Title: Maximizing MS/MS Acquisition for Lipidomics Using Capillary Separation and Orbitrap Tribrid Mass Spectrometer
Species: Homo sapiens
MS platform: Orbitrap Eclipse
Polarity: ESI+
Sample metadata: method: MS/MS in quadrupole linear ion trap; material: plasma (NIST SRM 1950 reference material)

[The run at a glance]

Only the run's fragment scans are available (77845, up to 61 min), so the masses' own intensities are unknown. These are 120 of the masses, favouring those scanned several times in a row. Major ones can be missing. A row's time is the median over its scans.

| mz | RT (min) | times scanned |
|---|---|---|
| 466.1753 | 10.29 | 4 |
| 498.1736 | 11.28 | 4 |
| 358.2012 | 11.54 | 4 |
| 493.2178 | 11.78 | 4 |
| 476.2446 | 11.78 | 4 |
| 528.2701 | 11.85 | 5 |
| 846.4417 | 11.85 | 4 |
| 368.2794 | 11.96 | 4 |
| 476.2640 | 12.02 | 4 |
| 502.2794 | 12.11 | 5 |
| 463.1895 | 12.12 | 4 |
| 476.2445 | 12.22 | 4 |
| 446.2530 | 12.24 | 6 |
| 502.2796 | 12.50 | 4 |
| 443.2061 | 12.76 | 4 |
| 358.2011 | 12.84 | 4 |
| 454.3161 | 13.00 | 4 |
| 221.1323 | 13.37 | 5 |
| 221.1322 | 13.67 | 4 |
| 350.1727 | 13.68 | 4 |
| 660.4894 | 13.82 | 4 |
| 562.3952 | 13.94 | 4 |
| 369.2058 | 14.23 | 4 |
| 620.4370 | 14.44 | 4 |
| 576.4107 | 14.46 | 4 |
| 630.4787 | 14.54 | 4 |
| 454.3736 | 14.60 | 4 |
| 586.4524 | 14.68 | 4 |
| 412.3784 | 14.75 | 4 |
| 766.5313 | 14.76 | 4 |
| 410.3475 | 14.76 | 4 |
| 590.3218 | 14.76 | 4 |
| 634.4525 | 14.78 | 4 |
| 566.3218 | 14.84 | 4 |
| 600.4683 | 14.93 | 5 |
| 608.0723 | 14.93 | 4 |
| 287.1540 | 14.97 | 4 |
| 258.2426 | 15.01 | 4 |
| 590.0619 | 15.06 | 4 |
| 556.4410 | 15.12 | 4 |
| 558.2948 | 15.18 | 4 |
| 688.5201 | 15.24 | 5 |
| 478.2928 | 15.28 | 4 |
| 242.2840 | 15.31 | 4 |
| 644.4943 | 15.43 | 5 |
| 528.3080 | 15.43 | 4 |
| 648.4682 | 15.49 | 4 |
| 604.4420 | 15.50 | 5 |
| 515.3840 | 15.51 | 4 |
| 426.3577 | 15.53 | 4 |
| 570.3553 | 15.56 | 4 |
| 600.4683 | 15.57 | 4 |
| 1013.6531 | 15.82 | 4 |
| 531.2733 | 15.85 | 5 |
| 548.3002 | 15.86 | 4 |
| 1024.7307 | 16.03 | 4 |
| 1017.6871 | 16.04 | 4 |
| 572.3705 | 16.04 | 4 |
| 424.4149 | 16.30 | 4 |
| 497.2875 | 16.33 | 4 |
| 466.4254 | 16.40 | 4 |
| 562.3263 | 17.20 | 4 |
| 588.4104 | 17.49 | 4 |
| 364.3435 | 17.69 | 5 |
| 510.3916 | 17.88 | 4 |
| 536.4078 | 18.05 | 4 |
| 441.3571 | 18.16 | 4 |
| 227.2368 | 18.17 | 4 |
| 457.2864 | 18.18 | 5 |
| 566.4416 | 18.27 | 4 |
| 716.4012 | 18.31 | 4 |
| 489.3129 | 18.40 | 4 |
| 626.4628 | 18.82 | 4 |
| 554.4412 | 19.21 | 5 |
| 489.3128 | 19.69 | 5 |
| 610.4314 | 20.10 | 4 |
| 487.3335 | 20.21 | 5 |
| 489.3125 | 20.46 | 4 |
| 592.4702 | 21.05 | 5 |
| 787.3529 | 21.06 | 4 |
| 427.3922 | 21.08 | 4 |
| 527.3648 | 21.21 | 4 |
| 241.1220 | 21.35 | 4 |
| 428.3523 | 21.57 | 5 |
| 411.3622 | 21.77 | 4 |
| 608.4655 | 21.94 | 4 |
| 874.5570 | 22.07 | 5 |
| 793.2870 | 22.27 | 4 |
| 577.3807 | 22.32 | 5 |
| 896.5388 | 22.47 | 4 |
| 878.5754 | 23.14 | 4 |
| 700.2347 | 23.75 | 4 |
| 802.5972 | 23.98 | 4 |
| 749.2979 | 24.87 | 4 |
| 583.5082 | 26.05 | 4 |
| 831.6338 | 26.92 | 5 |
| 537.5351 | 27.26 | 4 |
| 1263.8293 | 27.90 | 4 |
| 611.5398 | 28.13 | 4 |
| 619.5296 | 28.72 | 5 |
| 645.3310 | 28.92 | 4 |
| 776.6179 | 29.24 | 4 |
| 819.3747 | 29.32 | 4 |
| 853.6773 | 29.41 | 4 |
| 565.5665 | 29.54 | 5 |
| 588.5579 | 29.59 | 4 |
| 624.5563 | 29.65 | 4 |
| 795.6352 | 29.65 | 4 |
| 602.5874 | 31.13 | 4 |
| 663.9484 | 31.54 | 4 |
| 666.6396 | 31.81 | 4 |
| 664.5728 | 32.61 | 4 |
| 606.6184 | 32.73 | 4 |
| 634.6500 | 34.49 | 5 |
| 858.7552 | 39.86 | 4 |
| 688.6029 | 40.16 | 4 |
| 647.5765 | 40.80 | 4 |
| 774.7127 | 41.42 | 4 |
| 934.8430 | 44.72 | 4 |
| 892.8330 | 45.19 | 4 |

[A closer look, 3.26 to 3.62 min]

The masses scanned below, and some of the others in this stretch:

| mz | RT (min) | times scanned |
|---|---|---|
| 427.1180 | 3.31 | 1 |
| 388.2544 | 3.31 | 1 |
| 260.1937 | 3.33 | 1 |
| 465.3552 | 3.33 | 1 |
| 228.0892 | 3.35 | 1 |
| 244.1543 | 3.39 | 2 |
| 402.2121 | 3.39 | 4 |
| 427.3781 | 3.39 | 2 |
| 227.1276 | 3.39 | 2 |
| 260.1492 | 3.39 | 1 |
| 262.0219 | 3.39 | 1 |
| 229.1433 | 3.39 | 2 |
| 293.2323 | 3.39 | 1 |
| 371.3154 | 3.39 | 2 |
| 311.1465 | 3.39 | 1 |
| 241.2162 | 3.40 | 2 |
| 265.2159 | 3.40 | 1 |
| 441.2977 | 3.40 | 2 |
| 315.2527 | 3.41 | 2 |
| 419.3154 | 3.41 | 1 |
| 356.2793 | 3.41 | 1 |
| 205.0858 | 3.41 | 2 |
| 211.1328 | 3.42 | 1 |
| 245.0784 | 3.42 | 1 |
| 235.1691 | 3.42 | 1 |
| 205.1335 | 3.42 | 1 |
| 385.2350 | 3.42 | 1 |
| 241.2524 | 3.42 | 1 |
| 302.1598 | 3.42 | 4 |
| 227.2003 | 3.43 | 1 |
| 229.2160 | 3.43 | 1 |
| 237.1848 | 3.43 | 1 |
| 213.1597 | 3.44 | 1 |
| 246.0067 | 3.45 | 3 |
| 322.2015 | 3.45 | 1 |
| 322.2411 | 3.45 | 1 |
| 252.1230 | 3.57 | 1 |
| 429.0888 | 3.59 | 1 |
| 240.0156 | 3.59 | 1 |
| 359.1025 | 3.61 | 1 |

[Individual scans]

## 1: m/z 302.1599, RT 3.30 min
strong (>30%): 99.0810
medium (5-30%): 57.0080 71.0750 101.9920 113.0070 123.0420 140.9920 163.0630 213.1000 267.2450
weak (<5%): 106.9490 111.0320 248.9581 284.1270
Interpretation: Ion formula probably C14H24NO6+. A better scan would help confirm this.
Assigned peaks: 99.0810 C6H11O+

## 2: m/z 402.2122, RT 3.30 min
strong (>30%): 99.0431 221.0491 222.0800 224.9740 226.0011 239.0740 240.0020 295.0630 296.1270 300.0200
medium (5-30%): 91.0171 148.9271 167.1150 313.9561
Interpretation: Ion formula probably C19H32NO8+. A better scan would help confirm this. Some main peaks are unassigned, so the spectrum may be mixed.

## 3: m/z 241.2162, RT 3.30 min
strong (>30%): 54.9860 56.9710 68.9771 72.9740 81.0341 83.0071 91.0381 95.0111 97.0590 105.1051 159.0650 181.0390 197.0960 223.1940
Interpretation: Ion formula probably C15H29O2+. Some main peaks are unassigned, so the spectrum may be mixed.

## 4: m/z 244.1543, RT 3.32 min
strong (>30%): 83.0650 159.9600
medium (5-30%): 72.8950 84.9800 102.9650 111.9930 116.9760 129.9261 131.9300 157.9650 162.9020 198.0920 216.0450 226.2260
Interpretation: Ion formula probably C12H22NO4+. Some main peaks are unassigned, so the spectrum may be mixed.

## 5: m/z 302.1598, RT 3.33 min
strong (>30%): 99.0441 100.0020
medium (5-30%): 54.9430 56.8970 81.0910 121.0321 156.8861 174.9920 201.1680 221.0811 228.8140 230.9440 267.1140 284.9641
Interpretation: Ion formula probably C14H24NO6+.

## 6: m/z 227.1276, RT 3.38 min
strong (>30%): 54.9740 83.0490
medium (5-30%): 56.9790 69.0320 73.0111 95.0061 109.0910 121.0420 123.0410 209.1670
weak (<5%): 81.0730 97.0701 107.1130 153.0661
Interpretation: Ion formula C12H19O4+; adduct and structure open. A better scan would help confirm this. Some main peaks are unassigned, so the spectrum may be mixed.

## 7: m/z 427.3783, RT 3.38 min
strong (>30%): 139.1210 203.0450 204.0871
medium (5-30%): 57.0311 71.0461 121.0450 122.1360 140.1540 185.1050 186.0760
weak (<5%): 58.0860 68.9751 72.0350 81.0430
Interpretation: Ion formula probably C26H51O4+. A better scan would help confirm this. Some main peaks are unassigned, so the spectrum may be mixed.

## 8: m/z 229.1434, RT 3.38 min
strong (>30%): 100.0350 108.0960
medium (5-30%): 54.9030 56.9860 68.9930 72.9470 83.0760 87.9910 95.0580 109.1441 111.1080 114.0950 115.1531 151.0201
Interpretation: Ion formula probably C12H21O4+. Another ion of the same compound would help confirm this. Some main peaks are unassigned, so the spectrum may be mixed.

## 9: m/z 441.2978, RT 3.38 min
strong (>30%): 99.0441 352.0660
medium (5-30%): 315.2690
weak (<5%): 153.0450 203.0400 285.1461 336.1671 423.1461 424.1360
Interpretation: [M+Na]+ of C26H42O4, probably Maxacalcitol, C=C1C(=CC=C2CCCC3(C)C2CCC3C(C)OCCC(C)(C)O)CC(O)CC1O. Class: Steroids and steroid derivatives.
Possible structures for C26H42O4 [M+Na]+ (probability): Maxacalcitol, C=C1C(=CC=C2CCCC3(C)C2CCC3C(C)OCCC(C)(C)O)CC(O)CC1O, p=0.87 | something else, p=0.13
Assigned peaks: 99.0441 C5H7O2+

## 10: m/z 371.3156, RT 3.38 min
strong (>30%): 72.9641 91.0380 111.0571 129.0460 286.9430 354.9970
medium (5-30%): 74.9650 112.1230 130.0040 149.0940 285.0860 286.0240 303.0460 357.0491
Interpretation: Ion formula probably C22H43O4+. Some main peaks are unassigned, so the spectrum may be mixed.

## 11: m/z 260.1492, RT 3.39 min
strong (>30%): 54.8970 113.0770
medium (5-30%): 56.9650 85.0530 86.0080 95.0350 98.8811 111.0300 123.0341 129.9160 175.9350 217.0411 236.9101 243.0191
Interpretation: Ion formula probably C12H22NO5+. Some main peaks are unassigned, so the spectrum may be mixed.

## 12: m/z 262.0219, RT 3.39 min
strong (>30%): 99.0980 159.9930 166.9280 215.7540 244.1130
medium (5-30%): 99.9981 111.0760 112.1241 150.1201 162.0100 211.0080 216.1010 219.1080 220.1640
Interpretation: Unknown.

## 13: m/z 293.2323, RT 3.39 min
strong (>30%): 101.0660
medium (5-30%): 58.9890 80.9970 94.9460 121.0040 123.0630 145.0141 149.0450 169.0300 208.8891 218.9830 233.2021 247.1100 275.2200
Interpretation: Neutral losses: H2O to 275.2200.

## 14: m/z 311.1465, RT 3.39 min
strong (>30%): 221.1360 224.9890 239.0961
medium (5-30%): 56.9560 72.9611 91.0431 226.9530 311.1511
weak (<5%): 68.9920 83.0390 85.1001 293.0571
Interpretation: Ion formula probably C14H24NaO6+. Another ion of the same compound would help confirm this. Some main peaks are unassigned, so the spectrum may be mixed.

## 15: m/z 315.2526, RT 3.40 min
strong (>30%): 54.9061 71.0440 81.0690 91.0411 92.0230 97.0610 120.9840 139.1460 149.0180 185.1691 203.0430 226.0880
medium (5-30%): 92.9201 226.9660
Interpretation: Ion formula probably C18H35O4+. Some main peaks are unassigned, so the spectrum may be mixed.

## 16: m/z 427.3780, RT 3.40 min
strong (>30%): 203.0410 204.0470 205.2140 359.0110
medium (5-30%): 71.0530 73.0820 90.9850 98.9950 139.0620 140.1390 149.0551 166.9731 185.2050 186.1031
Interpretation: Ion formula C26H51O4+; adduct and structure open. A better scan would help confirm this. Some main peaks are unassigned, so the spectrum may be mixed.

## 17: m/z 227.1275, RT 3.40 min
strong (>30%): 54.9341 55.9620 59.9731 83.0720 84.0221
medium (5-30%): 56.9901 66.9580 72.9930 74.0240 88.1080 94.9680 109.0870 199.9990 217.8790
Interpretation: Ion formula C12H19O4+; adduct and structure open. A better scan would help confirm this. Some main peaks are unassigned, so the spectrum may be mixed.

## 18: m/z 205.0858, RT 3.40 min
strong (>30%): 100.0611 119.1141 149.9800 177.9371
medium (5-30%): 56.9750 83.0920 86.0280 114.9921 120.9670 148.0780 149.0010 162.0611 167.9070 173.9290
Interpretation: Ion formula probably C12H13O3+. A better scan would help confirm this. Some main peaks are unassigned, so the spectrum may be mixed.

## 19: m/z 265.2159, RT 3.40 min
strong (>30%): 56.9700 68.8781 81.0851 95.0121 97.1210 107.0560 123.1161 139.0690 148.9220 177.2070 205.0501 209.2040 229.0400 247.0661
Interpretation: No confident match or formula.

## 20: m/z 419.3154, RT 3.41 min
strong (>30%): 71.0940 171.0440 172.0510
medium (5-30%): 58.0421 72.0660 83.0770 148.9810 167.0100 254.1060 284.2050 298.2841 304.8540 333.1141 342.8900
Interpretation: Ion formula probably C26H43O4+.
Possible structures for C26H42O4 [M+H]+ (probability): Maxacalcitol, C=C1C(=CC=C2CCCC3(C)C2CCC3C(C)OCCC(C)(C)O)CC(O)CC1O, p=0.24 | Diisononyl phthalate, CC(C)CCCCCCOC(=O)c1ccccc1C(=O)OCCCCCCC(C)C, p=0.03 | something else, p=0.73
Assigned peaks: 172.0510 C11H8O2+• | 171.0440 C11H7O2+

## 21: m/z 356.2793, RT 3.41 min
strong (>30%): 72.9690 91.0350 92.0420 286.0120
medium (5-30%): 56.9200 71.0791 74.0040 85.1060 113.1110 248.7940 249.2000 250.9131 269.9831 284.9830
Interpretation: Ion formula probably C20H38NO4+. A better scan would help confirm this. Some main peaks are unassigned, so the spectrum may be mixed.

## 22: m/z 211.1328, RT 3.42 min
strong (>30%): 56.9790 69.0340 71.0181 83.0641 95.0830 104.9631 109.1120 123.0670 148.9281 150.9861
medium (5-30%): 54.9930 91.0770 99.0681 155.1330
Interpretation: Ion formula probably C12H19O3+.

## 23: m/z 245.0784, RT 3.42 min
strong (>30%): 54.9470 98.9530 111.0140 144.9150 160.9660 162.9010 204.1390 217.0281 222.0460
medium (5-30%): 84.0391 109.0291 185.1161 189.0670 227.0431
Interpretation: Ion formula probably C12H14NaO4+. Some main peaks are unassigned, so the spectrum may be mixed.

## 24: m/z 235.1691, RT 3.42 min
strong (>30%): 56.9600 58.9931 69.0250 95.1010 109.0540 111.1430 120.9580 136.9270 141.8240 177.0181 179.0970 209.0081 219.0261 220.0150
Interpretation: Ion formula probably C15H23O2+. Some main peaks are unassigned, so the spectrum may be mixed.

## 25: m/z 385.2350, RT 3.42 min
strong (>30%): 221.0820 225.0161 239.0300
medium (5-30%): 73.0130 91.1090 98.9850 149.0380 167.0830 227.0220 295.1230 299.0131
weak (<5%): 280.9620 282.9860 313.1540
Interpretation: Ion formula C22H34NaO4+; adduct and structure open. Another ion of the same compound would help confirm this. Some main peaks are unassigned, so the spectrum may be mixed.

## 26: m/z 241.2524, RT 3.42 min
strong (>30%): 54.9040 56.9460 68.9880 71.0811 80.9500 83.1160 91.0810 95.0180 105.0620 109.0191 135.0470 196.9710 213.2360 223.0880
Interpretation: No confident match or formula.

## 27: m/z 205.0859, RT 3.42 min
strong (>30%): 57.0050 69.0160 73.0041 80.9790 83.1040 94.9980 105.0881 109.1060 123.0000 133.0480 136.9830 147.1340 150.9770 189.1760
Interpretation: Ion formula probably C12H13O3+. Some main peaks are unassigned, so the spectrum may be mixed.

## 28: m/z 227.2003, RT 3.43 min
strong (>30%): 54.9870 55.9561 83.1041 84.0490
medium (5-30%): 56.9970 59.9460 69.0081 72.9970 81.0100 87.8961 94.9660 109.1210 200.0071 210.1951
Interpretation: No annotation.

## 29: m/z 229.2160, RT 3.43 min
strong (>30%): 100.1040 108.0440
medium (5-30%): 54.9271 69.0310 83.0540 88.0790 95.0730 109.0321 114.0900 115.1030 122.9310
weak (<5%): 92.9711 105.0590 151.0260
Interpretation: Ion formula probably C14H29O2+. Some main peaks are unassigned, so the spectrum may be mixed.

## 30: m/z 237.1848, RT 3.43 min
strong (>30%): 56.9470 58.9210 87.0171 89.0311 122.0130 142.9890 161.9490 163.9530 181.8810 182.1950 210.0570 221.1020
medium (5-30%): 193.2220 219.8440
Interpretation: Ion formula probably C15H25O2+. Some main peaks are unassigned, so the spectrum may be mixed.

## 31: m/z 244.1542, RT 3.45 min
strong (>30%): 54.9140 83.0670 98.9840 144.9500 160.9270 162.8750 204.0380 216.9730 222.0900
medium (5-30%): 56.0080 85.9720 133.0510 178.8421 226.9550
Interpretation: Ion formula probably C12H22NO4+. Some main peaks are unassigned, so the spectrum may be mixed.

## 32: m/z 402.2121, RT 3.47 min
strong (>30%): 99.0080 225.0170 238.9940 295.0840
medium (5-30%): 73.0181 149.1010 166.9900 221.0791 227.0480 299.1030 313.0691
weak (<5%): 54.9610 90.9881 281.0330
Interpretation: Ion formula probably C19H32NO8+. Some main peaks are unassigned, so the spectrum may be mixed.

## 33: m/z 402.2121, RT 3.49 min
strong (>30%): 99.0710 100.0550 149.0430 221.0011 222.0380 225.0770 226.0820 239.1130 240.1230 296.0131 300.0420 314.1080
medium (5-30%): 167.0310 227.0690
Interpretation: Ion formula probably C19H32NO8+. A better scan would help confirm this. Some main peaks are unassigned, so the spectrum may be mixed.

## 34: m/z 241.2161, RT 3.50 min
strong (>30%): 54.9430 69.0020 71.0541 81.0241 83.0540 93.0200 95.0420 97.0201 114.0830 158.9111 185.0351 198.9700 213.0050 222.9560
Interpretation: Ion formula probably C15H29O2+. Some main peaks are unassigned, so the spectrum may be mixed.

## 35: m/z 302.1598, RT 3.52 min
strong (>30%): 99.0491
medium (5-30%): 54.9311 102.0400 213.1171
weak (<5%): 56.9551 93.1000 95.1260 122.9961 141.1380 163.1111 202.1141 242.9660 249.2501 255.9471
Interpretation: Ion formula C14H24NO6+; adduct and structure open. A better scan would help confirm this. Some main peaks are unassigned, so the spectrum may be mixed.

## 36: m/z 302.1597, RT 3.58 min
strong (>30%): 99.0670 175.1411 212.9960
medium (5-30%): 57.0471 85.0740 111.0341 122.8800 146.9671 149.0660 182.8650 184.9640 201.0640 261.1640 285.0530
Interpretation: Ion formula C14H24NO6+; adduct and structure open. A better scan would help confirm this. Some main peaks are unassigned, so the spectrum may be mixed.

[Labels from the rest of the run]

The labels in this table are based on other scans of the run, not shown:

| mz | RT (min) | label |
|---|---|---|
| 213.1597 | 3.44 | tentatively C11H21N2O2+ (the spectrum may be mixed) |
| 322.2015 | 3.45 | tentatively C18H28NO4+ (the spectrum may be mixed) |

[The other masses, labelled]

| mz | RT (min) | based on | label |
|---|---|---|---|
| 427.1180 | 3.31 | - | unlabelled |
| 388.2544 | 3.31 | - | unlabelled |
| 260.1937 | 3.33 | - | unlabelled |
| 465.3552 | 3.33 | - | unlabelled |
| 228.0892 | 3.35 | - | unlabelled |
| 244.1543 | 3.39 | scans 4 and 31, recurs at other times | tentatively C12H22NO4+ (the spectrum may be mixed) (perhaps background, or a peak's tail) |
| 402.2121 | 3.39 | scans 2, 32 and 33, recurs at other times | tentatively C19H32NO8+ (the spectrum may be mixed) (perhaps background, or a peak's tail) |
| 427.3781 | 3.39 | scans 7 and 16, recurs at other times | tentatively C26H51O4+ (the spectrum may be mixed) (perhaps background, or a peak's tail) |
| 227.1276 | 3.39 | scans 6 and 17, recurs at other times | probably C12H19O4+ (the spectrum may be mixed) (perhaps background, or a peak's tail) |
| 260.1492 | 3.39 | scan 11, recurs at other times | tentatively C12H22NO5+ (the spectrum may be mixed) (perhaps background, or a peak's tail) |
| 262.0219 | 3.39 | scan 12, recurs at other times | unlabelled (perhaps background, or a peak's tail) |
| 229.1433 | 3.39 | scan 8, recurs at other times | tentatively C12H21O4+ (the spectrum may be mixed) (perhaps background, or a peak's tail) |
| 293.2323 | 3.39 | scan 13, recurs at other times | unlabelled (perhaps background, or a peak's tail) |
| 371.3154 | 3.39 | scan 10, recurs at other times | tentatively C22H43O4+ (the spectrum may be mixed) (perhaps background, or a peak's tail) |
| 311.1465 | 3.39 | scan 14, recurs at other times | tentatively C14H24NaO6+ (the spectrum may be mixed) (perhaps background, or a peak's tail) |
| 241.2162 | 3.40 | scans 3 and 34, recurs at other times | tentatively C15H29O2+ (the spectrum may be mixed) (perhaps background, or a peak's tail) |
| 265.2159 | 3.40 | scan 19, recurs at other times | unlabelled (perhaps background, or a peak's tail) |
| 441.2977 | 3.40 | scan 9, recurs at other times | likely Maxacalcitol, C26H42O4 [M+Na]+ (perhaps background, or a peak's tail) |
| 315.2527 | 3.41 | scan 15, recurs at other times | tentatively C18H35O4+ (the spectrum may be mixed) (perhaps background, or a peak's tail) |
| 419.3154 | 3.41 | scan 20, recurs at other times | tentatively C26H43O4+ (perhaps background, or a peak's tail) |
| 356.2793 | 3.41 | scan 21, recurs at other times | tentatively C20H38NO4+ (the spectrum may be mixed) (perhaps background, or a peak's tail) |
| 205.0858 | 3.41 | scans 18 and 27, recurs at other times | tentatively C12H13O3+ (the spectrum may be mixed) (perhaps background, or a peak's tail) |
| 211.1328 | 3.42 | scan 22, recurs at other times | tentatively C12H19O3+ (perhaps background, or a peak's tail) |
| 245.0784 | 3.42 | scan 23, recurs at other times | tentatively C12H14NaO4+ (the spectrum may be mixed) (perhaps background, or a peak's tail) |
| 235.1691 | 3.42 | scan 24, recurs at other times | tentatively C15H23O2+ (the spectrum may be mixed) (perhaps background, or a peak's tail) |
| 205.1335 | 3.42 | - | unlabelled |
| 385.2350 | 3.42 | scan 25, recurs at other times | probably C22H34NaO4+ (the spectrum may be mixed) (perhaps background, or a peak's tail) |
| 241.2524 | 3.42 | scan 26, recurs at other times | unlabelled (perhaps background, or a peak's tail) |
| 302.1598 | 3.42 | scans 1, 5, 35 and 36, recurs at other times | tentatively C14H24NO6+ (perhaps background, or a peak's tail) |
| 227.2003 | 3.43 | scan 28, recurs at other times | unlabelled (perhaps background, or a peak's tail) |
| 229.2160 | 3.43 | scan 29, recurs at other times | tentatively C14H29O2+ (the spectrum may be mixed) (perhaps background, or a peak's tail) |
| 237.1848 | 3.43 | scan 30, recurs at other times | tentatively C15H25O2+ (the spectrum may be mixed) (perhaps background, or a peak's tail) |
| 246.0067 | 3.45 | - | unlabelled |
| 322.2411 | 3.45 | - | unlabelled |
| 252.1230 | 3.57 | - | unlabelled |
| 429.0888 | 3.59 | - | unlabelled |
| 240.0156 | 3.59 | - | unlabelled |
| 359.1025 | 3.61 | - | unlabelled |